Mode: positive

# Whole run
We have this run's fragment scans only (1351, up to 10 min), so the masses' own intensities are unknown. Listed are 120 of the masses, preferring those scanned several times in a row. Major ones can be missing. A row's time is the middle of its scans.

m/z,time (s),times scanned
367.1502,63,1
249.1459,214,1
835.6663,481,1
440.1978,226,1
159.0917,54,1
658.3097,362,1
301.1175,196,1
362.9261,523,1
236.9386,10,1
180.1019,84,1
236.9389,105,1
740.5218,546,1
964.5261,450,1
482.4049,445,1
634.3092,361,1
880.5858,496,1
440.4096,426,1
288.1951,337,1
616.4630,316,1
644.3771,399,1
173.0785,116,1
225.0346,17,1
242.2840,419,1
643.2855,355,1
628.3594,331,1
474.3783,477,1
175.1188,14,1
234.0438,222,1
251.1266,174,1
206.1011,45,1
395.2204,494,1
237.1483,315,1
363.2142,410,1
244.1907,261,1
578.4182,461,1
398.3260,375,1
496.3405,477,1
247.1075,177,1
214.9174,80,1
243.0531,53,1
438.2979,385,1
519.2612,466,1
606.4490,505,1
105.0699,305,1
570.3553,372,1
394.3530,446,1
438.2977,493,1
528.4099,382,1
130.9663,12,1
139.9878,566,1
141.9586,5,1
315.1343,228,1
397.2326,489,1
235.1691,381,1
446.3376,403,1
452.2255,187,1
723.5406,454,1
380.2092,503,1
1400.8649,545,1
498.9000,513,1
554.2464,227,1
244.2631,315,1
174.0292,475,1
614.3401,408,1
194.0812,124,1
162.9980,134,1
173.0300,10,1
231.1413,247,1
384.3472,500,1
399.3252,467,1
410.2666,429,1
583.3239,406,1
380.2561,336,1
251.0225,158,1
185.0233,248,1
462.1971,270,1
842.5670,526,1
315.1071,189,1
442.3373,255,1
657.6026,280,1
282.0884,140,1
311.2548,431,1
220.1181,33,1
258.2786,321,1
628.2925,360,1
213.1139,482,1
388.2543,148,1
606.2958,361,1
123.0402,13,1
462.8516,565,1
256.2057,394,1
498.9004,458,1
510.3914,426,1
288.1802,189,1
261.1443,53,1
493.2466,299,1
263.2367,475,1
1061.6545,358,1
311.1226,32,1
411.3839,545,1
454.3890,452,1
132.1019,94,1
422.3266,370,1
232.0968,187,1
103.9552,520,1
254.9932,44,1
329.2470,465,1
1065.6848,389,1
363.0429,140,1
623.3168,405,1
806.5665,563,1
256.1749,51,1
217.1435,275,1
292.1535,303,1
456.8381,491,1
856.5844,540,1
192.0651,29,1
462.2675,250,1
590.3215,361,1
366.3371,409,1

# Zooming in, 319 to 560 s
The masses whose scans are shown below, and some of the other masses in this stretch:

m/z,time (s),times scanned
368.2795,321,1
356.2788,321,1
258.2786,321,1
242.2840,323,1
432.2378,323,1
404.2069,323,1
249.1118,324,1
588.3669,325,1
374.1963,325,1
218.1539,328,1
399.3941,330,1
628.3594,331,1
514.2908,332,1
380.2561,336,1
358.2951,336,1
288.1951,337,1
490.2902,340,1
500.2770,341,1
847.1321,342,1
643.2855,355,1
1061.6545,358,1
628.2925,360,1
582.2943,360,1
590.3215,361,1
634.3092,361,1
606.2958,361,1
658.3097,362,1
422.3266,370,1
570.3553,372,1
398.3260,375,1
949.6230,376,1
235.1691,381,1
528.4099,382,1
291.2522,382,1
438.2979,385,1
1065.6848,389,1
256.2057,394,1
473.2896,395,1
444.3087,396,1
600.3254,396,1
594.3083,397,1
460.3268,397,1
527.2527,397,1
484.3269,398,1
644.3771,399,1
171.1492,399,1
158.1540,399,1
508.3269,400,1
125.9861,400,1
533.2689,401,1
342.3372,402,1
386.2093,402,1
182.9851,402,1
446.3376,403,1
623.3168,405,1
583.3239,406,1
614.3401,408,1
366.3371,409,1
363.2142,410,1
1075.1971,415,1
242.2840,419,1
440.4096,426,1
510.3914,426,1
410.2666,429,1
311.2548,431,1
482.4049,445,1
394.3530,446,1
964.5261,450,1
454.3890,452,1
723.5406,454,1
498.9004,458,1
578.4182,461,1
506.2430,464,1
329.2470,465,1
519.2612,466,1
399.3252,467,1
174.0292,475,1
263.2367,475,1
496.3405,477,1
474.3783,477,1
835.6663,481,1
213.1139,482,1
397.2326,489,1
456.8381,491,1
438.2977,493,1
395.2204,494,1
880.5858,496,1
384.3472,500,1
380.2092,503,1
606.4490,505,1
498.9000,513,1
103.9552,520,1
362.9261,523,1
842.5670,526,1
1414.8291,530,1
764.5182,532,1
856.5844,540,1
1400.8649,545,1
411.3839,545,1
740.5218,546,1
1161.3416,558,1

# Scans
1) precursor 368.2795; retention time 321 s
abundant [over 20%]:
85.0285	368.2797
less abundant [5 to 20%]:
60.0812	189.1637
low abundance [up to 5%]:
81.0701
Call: Lipid: CAR 14:2 (C21H37NO4, [M+H]+). Double-bond position and branching are not determined.
Annotated peaks: 368.2797 C21H38NO4+ (precursor) | 189.1637 C14H21+ | 85.0285 C4H5O2+ | 81.0701 C6H9+ | 60.0812 C3H10N+

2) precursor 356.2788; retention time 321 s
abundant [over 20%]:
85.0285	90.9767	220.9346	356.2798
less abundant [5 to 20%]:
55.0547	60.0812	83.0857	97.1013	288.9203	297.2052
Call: [M+H]+ of CAR 13:1, C20H37NO4 (rule-based lipid annotation). Double-bond position and branching are not determined.
Annotated peaks: 356.2798 C20H38NO4+ (precursor) | 297.2052 C17H29O4+ loss of C3H9N | 97.1013 C7H13+ | 85.0285 C4H5O2+ | 83.0857 C6H11+ | 60.0812 C3H10N+ | 55.0547 C4H7+

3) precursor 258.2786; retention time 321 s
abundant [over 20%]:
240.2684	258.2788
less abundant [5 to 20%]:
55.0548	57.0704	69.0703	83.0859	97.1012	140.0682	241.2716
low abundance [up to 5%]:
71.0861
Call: Likely formula C16H35NO ([M+H]+, ion C16H36NO+).
Chance of each structure for C16H35NO [M+H]+: 1-aminohexadecan-2-ol, CCCCCCCCCCCCCCC(O)CN: 0.13 | CCCCCCCCCCCCC(O)CCCN (in silico): 0.03 | none of these: 0.84
Annotated peaks: 258.2788 C16H36NO+ (precursor) | 240.2684 C16H34N+ loss of H2O | 97.1012 C7H13+ | 83.0859 C6H11+ | 71.0861 C5H11+ | 69.0703 C5H9+ | 57.0704 C4H9+ | 55.0548 C4H7+

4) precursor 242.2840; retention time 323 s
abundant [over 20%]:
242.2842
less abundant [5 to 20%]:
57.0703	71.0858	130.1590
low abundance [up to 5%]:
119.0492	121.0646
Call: Ion formula C16H36N+; adduct and structure open. Likely class: Organonitrogen compounds.
Annotated peaks: 242.2842 C16H36N+ (precursor) | 130.1590 C8H20N+ | 71.0858 C5H11+ | 57.0703 C4H9+

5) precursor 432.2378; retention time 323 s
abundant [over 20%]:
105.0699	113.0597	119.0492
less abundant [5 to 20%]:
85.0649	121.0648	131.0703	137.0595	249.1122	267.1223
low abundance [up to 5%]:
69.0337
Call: Best ion formula, uncertain: C24H34NO6+.
Annotated peaks: 267.1223 C14H19O5+ | 249.1122 C14H17O4+ | 137.0595 C8H9O2+ | 131.0703 C6H11O3+ | 121.0648 C8H9O+ | 119.0492 C8H7O+ | 113.0597 C6H9O2+ | 105.0699 C8H9+ | 85.0649 C5H9O+ | 69.0337 C4H5O+

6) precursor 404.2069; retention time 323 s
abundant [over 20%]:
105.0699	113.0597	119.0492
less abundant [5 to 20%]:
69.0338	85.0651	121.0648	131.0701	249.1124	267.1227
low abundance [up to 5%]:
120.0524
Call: Likely formula C22H26O6 ([M+NH4]+, ion C22H30NO6+).
Chance of each structure for C22H26O6 [M+NH4]+: Cc1ccc(C2OC3COC(c4ccc(C)cc4)OC3C(C(O)CO)O2)cc1: 0.38 | Cc1ccc(C2OCC(C(O)C(O)C3COC(c4ccc(C)cc4)O3)O2)cc1: 0.07 | Cc1ccccc1C1OC2COC(c3ccccc3C)OC2C(C(O)CO)O1: 0.04 | Cc1ccc(C2OCC(C3OC(c4ccc(C)cc4)OC3C(O)CO)O2)cc1: 0.04 | Cc1cccc(C2OC3COC(c4cccc(C)c4)OC3C(C(O)CO)O2)c1: 0.03 | none of these: 0.44
Annotated peaks: 267.1227 C14H19O5+ | 249.1124 C14H17O4+ | 131.0701 C6H11O3+ | 121.0648 C8H9O+ | 119.0492 C8H7O+ | 113.0597 C6H9O2+ | 105.0699 C8H9+ | 85.0651 C5H9O+ | 69.0338 C4H5O+

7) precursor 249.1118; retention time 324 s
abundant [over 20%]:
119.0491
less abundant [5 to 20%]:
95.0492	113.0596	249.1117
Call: Ion formula C14H17O4+; adduct and structure open. Likely class: Benzene and substituted derivatives.
Annotated peaks: 249.1117 C14H17O4+ (precursor) | 119.0491 C8H7O+ | 113.0596 C6H9O2+ | 95.0492 C6H7O+

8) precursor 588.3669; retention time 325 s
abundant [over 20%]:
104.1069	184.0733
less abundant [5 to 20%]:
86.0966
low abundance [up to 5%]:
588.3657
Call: [M+H]+ of PC 22:3, C30H54NO8P.
Annotated peaks: 588.3657 C30H55NO8P+ (precursor) | 184.0733 C5H15NO4P+ | 104.1069 C5H14NO+ | 86.0966 C5H12N+

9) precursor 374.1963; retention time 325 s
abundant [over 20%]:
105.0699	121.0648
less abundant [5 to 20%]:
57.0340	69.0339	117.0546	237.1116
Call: Best ion formula, uncertain: C21H28NO5+.
Annotated peaks: 237.1116 C13H17O4+ | 121.0648 C8H9O+ | 117.0546 C5H9O3+ | 105.0699 C8H9+ | 69.0339 C4H5O+ | 57.0340 C3H5O+

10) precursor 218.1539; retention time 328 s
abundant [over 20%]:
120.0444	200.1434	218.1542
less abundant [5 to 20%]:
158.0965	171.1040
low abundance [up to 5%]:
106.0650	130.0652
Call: Likely formula C14H19NO ([M+H]+, ion C14H20NO+).
Annotated peaks: 218.1542 C14H20NO+ (precursor) | 200.1434 C14H18N+ loss of H2O | 158.0965 C11H12N+ loss of C3H8O | 130.0652 C9H8N+ loss of C5H12O | 120.0444 C7H6NO+ loss of C7H14 | 106.0650 C7H8N+

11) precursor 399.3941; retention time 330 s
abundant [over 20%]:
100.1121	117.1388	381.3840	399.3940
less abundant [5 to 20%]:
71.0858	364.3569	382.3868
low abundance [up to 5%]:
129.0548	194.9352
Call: Ion formula C24H51N2O2+; adduct and structure open. Likely class: Fatty Acyls.
Annotated peaks: 399.3940 C24H51N2O2+ (precursor) | 381.3840 C24H49N2O+ loss of H2O | 364.3569 C24H46NO+ loss of H2O + NH3 | 117.1388 C6H17N2+ | 100.1121 C6H14N+ | 71.0858 C5H11+

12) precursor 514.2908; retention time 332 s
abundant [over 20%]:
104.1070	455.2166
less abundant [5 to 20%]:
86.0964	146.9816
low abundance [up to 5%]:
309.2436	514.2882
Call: [M+Na]+ of LPC 16:2, C24H46NO7P.
Annotated peaks: 514.2882 C24H46NNaO7P+ (precursor) | 455.2166 C21H37NaO7P+ loss of C3H9N | 309.2436 C19H33O3+ | 146.9816 C2H5NaO4P+ | 104.1070 C5H14NO+ | 86.0964 C5H12N+

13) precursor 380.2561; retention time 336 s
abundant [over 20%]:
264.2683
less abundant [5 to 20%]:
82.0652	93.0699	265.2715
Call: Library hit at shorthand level: SPBP 18:1;O2 | C18H38NO5P | [M+H]+. Class: sphingoid base phosphate.
Annotated peaks: 93.0699 C7H9+ | 82.0652 C5H8N+

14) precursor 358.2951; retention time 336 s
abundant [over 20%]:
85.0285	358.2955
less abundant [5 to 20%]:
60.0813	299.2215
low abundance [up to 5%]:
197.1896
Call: Lipid: CAR 13:0 (C20H39NO4, [M+H]+).
Annotated peaks: 358.2955 C20H40NO4+ (precursor) | 299.2215 C17H31O4+ loss of C3H9N | 197.1896 C13H25O+ | 85.0285 C4H5O2+ | 60.0813 C3H10N+

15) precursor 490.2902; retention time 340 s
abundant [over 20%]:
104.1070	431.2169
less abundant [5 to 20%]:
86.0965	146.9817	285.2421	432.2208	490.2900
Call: LPC 14:0, C22H46NO7P, [M+Na]+ (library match). Compound class: lysophosphatidylcholine.
Annotated peaks: 490.2900 C22H46NNaO7P+ (precursor) | 431.2169 C19H37NaO7P+ loss of C3H9N | 285.2421 C17H33O3+ | 146.9817 C2H5NaO4P+ | 104.1070 C5H14NO+ | 86.0965 C5H12N+

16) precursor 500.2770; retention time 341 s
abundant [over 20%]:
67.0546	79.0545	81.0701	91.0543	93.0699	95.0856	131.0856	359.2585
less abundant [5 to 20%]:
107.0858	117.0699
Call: LPE 20:5, C25H42NO7P, [M+H]+; lysophosphatidylethanolamine by its class-specific fragments. The chain is known only by its carbons and double bonds.
Annotated peaks: 359.2585 C23H35O3+ | 131.0856 C10H11+ | 117.0699 C9H9+ | 107.0858 C8H11+ | 95.0856 C7H11+ | 93.0699 C7H9+ | 91.0543 C7H7+ | 81.0701 C6H9+ | 79.0545 C6H7+ | 67.0546 C5H7+

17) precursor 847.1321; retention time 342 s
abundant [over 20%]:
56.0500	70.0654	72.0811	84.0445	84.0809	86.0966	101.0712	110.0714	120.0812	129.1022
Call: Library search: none. Formula: undetermined. Small ions: 129.1022 C6H13N2O+, 120.0812 C8H10N+, 110.0714 C5H8N3+, 101.0712 C4H9N2O+, 86.0966 C5H12N+, 84.0809 C5H10N+, 84.0445 C4H6NO+, 72.0811 C4H10N+, 70.0654 C4H8N+, 56.0500 C3H6N+. Possible markers: 120.0812 (phenylalanine immonium), 110.0714 (histidine immonium), 86.0966 (leucine or isoleucine immonium).

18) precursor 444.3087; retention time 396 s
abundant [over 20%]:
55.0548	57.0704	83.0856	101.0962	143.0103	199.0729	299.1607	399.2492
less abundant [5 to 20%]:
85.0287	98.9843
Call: Likely formula C20H43O7P ([M+NH4]+, ion C20H47NO7P+). Likely class: Organic phosphoric acids and derivatives.
Annotated peaks: 399.2492 C18H40O7P+ loss of C2H7N | 299.1607 C12H28O6P+ | 199.0729 C6H16O5P+ | 143.0103 C2H8O5P+ | 101.0962 C6H13O+ | 98.9843 H4O4P+ | 85.0287 C4H5O2+ | 83.0856 C6H11+ | 57.0704 C4H9+ | 55.0548 C4H7+

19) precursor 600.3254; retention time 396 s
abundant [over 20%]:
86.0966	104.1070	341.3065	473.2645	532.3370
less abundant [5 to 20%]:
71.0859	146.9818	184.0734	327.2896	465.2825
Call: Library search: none. Formula: undetermined. Small ions: 104.1070 C5H14NO+, 86.0966 C5H12N+, 71.0859 C5H11+. Possible markers: 104.1070 (choline).

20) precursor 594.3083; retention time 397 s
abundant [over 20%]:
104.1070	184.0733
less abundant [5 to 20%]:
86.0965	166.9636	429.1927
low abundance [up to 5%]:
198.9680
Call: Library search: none. Formula: undetermined. Small ions: 104.1070 C5H14NO+, 86.0965 C5H12N+. Possible markers: 104.1070 (choline).

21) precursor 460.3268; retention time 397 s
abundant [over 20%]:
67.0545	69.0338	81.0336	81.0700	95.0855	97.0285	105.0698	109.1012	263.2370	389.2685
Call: A weak lead: FA 18:2 ester of glucose, C24H42O7, [M+NH4]+.
Annotated peaks: 389.2685 C24H37O4+ | 263.2370 C18H31O+ | 109.1012 C8H13+ | 105.0698 C8H9+ | 97.0285 C5H5O2+ | 95.0855 C7H11+ | 81.0700 C6H9+ | 81.0336 C5H5O+ | 69.0338 C4H5O+ | 67.0545 C5H7+

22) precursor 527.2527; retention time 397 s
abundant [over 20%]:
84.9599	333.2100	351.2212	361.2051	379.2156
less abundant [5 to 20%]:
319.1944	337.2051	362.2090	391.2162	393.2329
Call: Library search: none. Tentative formulas, best first: C24H39N4O7S+ 0.09. Mass differences fit C6H8O6 to 351.2212.

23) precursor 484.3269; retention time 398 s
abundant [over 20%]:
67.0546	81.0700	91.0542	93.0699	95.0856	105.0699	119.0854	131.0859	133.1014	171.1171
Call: Likely formula C26H42O7 ([M+NH4]+, ion C26H46NO7+).
Annotated peaks: 171.1171 C13H15+ | 133.1014 C10H13+ | 131.0859 C10H11+ | 119.0854 C9H11+ | 105.0699 C8H9+ | 95.0856 C7H11+ | 93.0699 C7H9+ | 91.0542 C7H7+ | 81.0700 C6H9+ | 67.0546 C5H7+

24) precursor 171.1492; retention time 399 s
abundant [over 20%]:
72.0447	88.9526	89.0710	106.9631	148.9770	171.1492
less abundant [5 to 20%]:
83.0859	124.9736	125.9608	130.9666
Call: Likely formula C9H18N2O ([M+H]+, ion C9H19N2O+).

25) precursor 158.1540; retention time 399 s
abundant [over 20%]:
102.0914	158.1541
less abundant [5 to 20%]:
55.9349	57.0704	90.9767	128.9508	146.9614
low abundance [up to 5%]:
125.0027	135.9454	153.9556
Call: Likely formula C9H19NO ([M+H]+, ion C9H20NO+).

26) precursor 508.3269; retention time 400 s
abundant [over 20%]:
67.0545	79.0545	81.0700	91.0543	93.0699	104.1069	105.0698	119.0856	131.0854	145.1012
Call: Best ion formula, uncertain: C28H46NO7+.
Annotated peaks: 145.1012 C11H13+ | 131.0854 C10H11+ | 119.0856 C9H11+ | 105.0698 C8H9+ | 104.1069 C5H14NO+ | 93.0699 C7H9+ | 91.0543 C7H7+ | 81.0700 C6H9+ | 79.0545 C6H7+ | 67.0545 C5H7+

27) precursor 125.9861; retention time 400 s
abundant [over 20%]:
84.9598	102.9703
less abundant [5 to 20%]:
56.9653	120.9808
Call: Reads as calcium adduct ion (CaC3H4NO2+).

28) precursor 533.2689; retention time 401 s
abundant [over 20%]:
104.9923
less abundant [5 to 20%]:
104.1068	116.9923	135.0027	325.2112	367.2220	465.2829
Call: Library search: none. Tentative formulas, best first: C27H42N4O3PS+ 0.18. Small ions: 104.1068 C5H14NO+.

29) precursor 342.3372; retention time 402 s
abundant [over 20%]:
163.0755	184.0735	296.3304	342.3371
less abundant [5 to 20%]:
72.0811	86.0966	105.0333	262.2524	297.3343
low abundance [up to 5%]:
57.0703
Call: [M+H]+ of C21H43NO2; a weak lead is 2-(hexadecylamino)-3-methylbutanoic acid, CCCCCCCCCCCCCCCCNC(C(=O)O)C(C)C or something close to it. Likely class: Carboxylic acids and derivatives.
Annotated peaks: 342.3371 C21H44NO2+ (precursor) | 296.3304 C20H42N+ loss of CH2O2 | 262.2524 C18H32N+ | 86.0966 C5H12N+ | 72.0811 C4H10N+ | 57.0703 C4H9+

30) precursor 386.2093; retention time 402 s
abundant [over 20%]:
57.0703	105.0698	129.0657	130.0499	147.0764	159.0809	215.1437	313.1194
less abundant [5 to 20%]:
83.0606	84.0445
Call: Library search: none. Formula: undetermined. Small ions: 147.0764 C5H11N2O3+, 130.0499 C5H8NO3+, 129.0657 C5H9N2O2+, 105.0698 C8H9+, 84.0445 C4H6NO+, 83.0606 C4H7N2+, 57.0703 C4H9+. Possible markers: 84.0445 (glutamate or glutamine fragment).

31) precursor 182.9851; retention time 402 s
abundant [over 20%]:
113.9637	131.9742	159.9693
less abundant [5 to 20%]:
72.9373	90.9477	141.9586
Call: Likely inorganic or metal-containing ion.

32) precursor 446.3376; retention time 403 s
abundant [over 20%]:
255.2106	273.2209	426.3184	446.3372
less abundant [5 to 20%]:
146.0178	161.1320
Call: Best ion formula, uncertain: C26H44N3O3+.
Chance of each structure: CC(=O)OC1CCC2(C)C(=CCC3C2CCC2(C)C(NC(=O)C4CCCN4)CCC32)C1 as [M+NH4]+: 0.11 | CNCCN(C)C(=O)ON=C(C)C1CCC2C3CCC4=CC(O)CCC4(C)C3CCC12C as [M+H]+: 0.04 | CCNCCNC(=O)ON=C(C)C1CCC2C3CC=C4CC(O)CCC4(C)C3CCC12C as [M+H]+: 0.04 | CNCCN(C)C(=O)ON=C(C)C1CCC2C3CC=C4CC(O)CCC4(C)C3CCC12C as [M+H]+: 0.04 | none of these: 0.77
Annotated peaks: 446.3372 C26H44N3O3+ (precursor) | 273.2209 C19H29O+ | 255.2106 C19H27+ | 161.1320 C12H17+

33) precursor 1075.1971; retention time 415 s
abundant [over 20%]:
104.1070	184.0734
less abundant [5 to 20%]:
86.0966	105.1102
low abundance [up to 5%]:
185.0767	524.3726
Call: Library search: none. Formula: undetermined. Small ions: 104.1070 C5H14NO+, 86.0966 C5H12N+. Possible markers: 104.1070 (choline).

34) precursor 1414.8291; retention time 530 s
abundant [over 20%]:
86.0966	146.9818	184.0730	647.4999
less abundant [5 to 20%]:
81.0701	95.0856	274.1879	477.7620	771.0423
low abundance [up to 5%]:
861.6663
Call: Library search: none. Formula: undetermined. Small ions: 95.0856 C7H11+, 86.0966 C5H12N+, 81.0701 C6H9+.

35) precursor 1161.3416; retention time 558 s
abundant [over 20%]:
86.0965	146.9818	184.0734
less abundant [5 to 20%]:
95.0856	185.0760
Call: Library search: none. Formula: undetermined. Small ions: 95.0856 C7H11+, 86.0965 C5H12N+.

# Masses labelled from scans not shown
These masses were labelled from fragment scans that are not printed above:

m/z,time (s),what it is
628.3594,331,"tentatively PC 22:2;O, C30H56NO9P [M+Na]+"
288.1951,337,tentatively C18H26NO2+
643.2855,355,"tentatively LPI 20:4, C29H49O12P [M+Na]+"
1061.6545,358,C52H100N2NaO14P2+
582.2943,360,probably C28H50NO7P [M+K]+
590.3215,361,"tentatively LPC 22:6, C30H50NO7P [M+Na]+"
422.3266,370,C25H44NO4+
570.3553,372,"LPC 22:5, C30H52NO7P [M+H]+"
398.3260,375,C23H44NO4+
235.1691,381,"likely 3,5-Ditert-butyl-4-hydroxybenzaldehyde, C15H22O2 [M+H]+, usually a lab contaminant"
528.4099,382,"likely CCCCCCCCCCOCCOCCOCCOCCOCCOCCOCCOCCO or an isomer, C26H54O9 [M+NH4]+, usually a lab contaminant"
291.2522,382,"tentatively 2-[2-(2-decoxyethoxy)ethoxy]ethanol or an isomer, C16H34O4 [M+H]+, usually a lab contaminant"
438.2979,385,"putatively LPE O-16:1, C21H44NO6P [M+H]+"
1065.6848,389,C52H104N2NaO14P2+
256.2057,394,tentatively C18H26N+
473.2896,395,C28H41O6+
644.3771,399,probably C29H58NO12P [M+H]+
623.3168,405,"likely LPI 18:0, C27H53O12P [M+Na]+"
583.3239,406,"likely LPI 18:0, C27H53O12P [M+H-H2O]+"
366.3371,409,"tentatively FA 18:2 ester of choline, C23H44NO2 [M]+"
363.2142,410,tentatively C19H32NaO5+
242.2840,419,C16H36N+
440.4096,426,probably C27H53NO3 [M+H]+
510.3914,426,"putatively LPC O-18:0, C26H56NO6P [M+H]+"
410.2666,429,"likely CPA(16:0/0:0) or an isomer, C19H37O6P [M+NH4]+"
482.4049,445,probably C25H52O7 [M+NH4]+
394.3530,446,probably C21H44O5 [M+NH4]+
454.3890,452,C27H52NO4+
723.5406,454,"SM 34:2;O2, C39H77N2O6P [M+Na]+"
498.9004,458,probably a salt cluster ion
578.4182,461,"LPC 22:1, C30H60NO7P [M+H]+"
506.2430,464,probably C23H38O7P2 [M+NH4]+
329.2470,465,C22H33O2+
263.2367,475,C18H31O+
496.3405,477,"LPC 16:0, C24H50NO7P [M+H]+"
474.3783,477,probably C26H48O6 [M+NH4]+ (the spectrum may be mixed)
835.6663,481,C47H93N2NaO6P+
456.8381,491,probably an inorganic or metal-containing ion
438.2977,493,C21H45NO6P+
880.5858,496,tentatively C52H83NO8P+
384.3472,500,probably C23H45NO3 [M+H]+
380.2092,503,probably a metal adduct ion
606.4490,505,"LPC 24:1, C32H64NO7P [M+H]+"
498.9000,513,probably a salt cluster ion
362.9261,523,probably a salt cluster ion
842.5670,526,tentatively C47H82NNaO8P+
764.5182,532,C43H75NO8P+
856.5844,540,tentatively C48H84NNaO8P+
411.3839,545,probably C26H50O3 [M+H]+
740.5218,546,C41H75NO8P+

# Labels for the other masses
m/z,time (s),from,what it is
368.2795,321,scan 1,"CAR 14:2, C21H37NO4 [M+H]+"
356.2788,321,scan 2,"CAR 13:1, C20H37NO4 [M+H]+"
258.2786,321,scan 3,probably C16H35NO [M+H]+
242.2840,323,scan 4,C16H36N+
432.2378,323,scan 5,tentatively C24H34NO6+
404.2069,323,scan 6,probably C22H26O6 [M+NH4]+
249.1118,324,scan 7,C14H17O4+
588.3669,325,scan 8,"PC 22:3, C30H54NO8P [M+H]+"
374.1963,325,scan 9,tentatively C21H28NO5+
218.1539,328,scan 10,probably C14H19NO [M+H]+
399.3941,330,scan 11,C24H51N2O2+
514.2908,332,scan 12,"LPC 16:2, C24H46NO7P [M+Na]+"
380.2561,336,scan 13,"putatively SPBP 18:1;O2, C18H38NO5P [M+H]+"
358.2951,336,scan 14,"CAR 13:0, C20H39NO4 [M+H]+"
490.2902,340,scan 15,"putatively LPC 14:0, C22H46NO7P [M+Na]+"
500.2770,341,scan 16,"LPE 20:5, C25H42NO7P [M+H]+"
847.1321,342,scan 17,not assigned
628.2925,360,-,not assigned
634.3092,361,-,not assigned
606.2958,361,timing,probably [M+K]+ of the molecule that gives 590.3215 (tentatively LPC 22:6)
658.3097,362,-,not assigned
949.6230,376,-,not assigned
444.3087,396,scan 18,probably C20H43O7P [M+NH4]+
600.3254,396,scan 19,not assigned
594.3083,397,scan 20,not assigned
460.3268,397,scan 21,"tentatively FA 18:2 ester of glucose, C24H42O7 [M+NH4]+"
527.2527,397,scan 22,not assigned
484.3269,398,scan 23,probably C26H42O7 [M+NH4]+
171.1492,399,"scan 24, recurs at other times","probably C9H18N2O [M+H]+ (perhaps background, or a peak's tail)"
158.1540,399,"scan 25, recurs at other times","probably C9H19NO [M+H]+ (perhaps background, or a peak's tail)"
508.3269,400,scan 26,tentatively C28H46NO7+
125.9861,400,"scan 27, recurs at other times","probably a calcium adduct ion (perhaps background, or a peak's tail)"
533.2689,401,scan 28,not assigned
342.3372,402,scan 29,"tentatively 2-(hexadecylamino)-3-methylbutanoic acid or an isomer, C21H43NO2 [M+H]+"
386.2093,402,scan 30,not assigned
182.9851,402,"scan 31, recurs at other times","probably an inorganic or metal-containing ion (perhaps background, or a peak's tail)"
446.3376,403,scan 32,tentatively C26H44N3O3+
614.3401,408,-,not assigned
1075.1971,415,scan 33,not assigned
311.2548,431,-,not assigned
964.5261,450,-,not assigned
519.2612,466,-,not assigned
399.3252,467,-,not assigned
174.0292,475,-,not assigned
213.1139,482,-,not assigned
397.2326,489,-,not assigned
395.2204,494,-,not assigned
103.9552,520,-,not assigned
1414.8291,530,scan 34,not assigned
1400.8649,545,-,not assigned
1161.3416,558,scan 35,not assigned

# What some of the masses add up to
- At 361 s, 2 masses probably come from one molecule, tentatively LPC 22:6 (C30H50NO7P): 590.3215 [M+Na]+ and 606.2958 [M+K]+.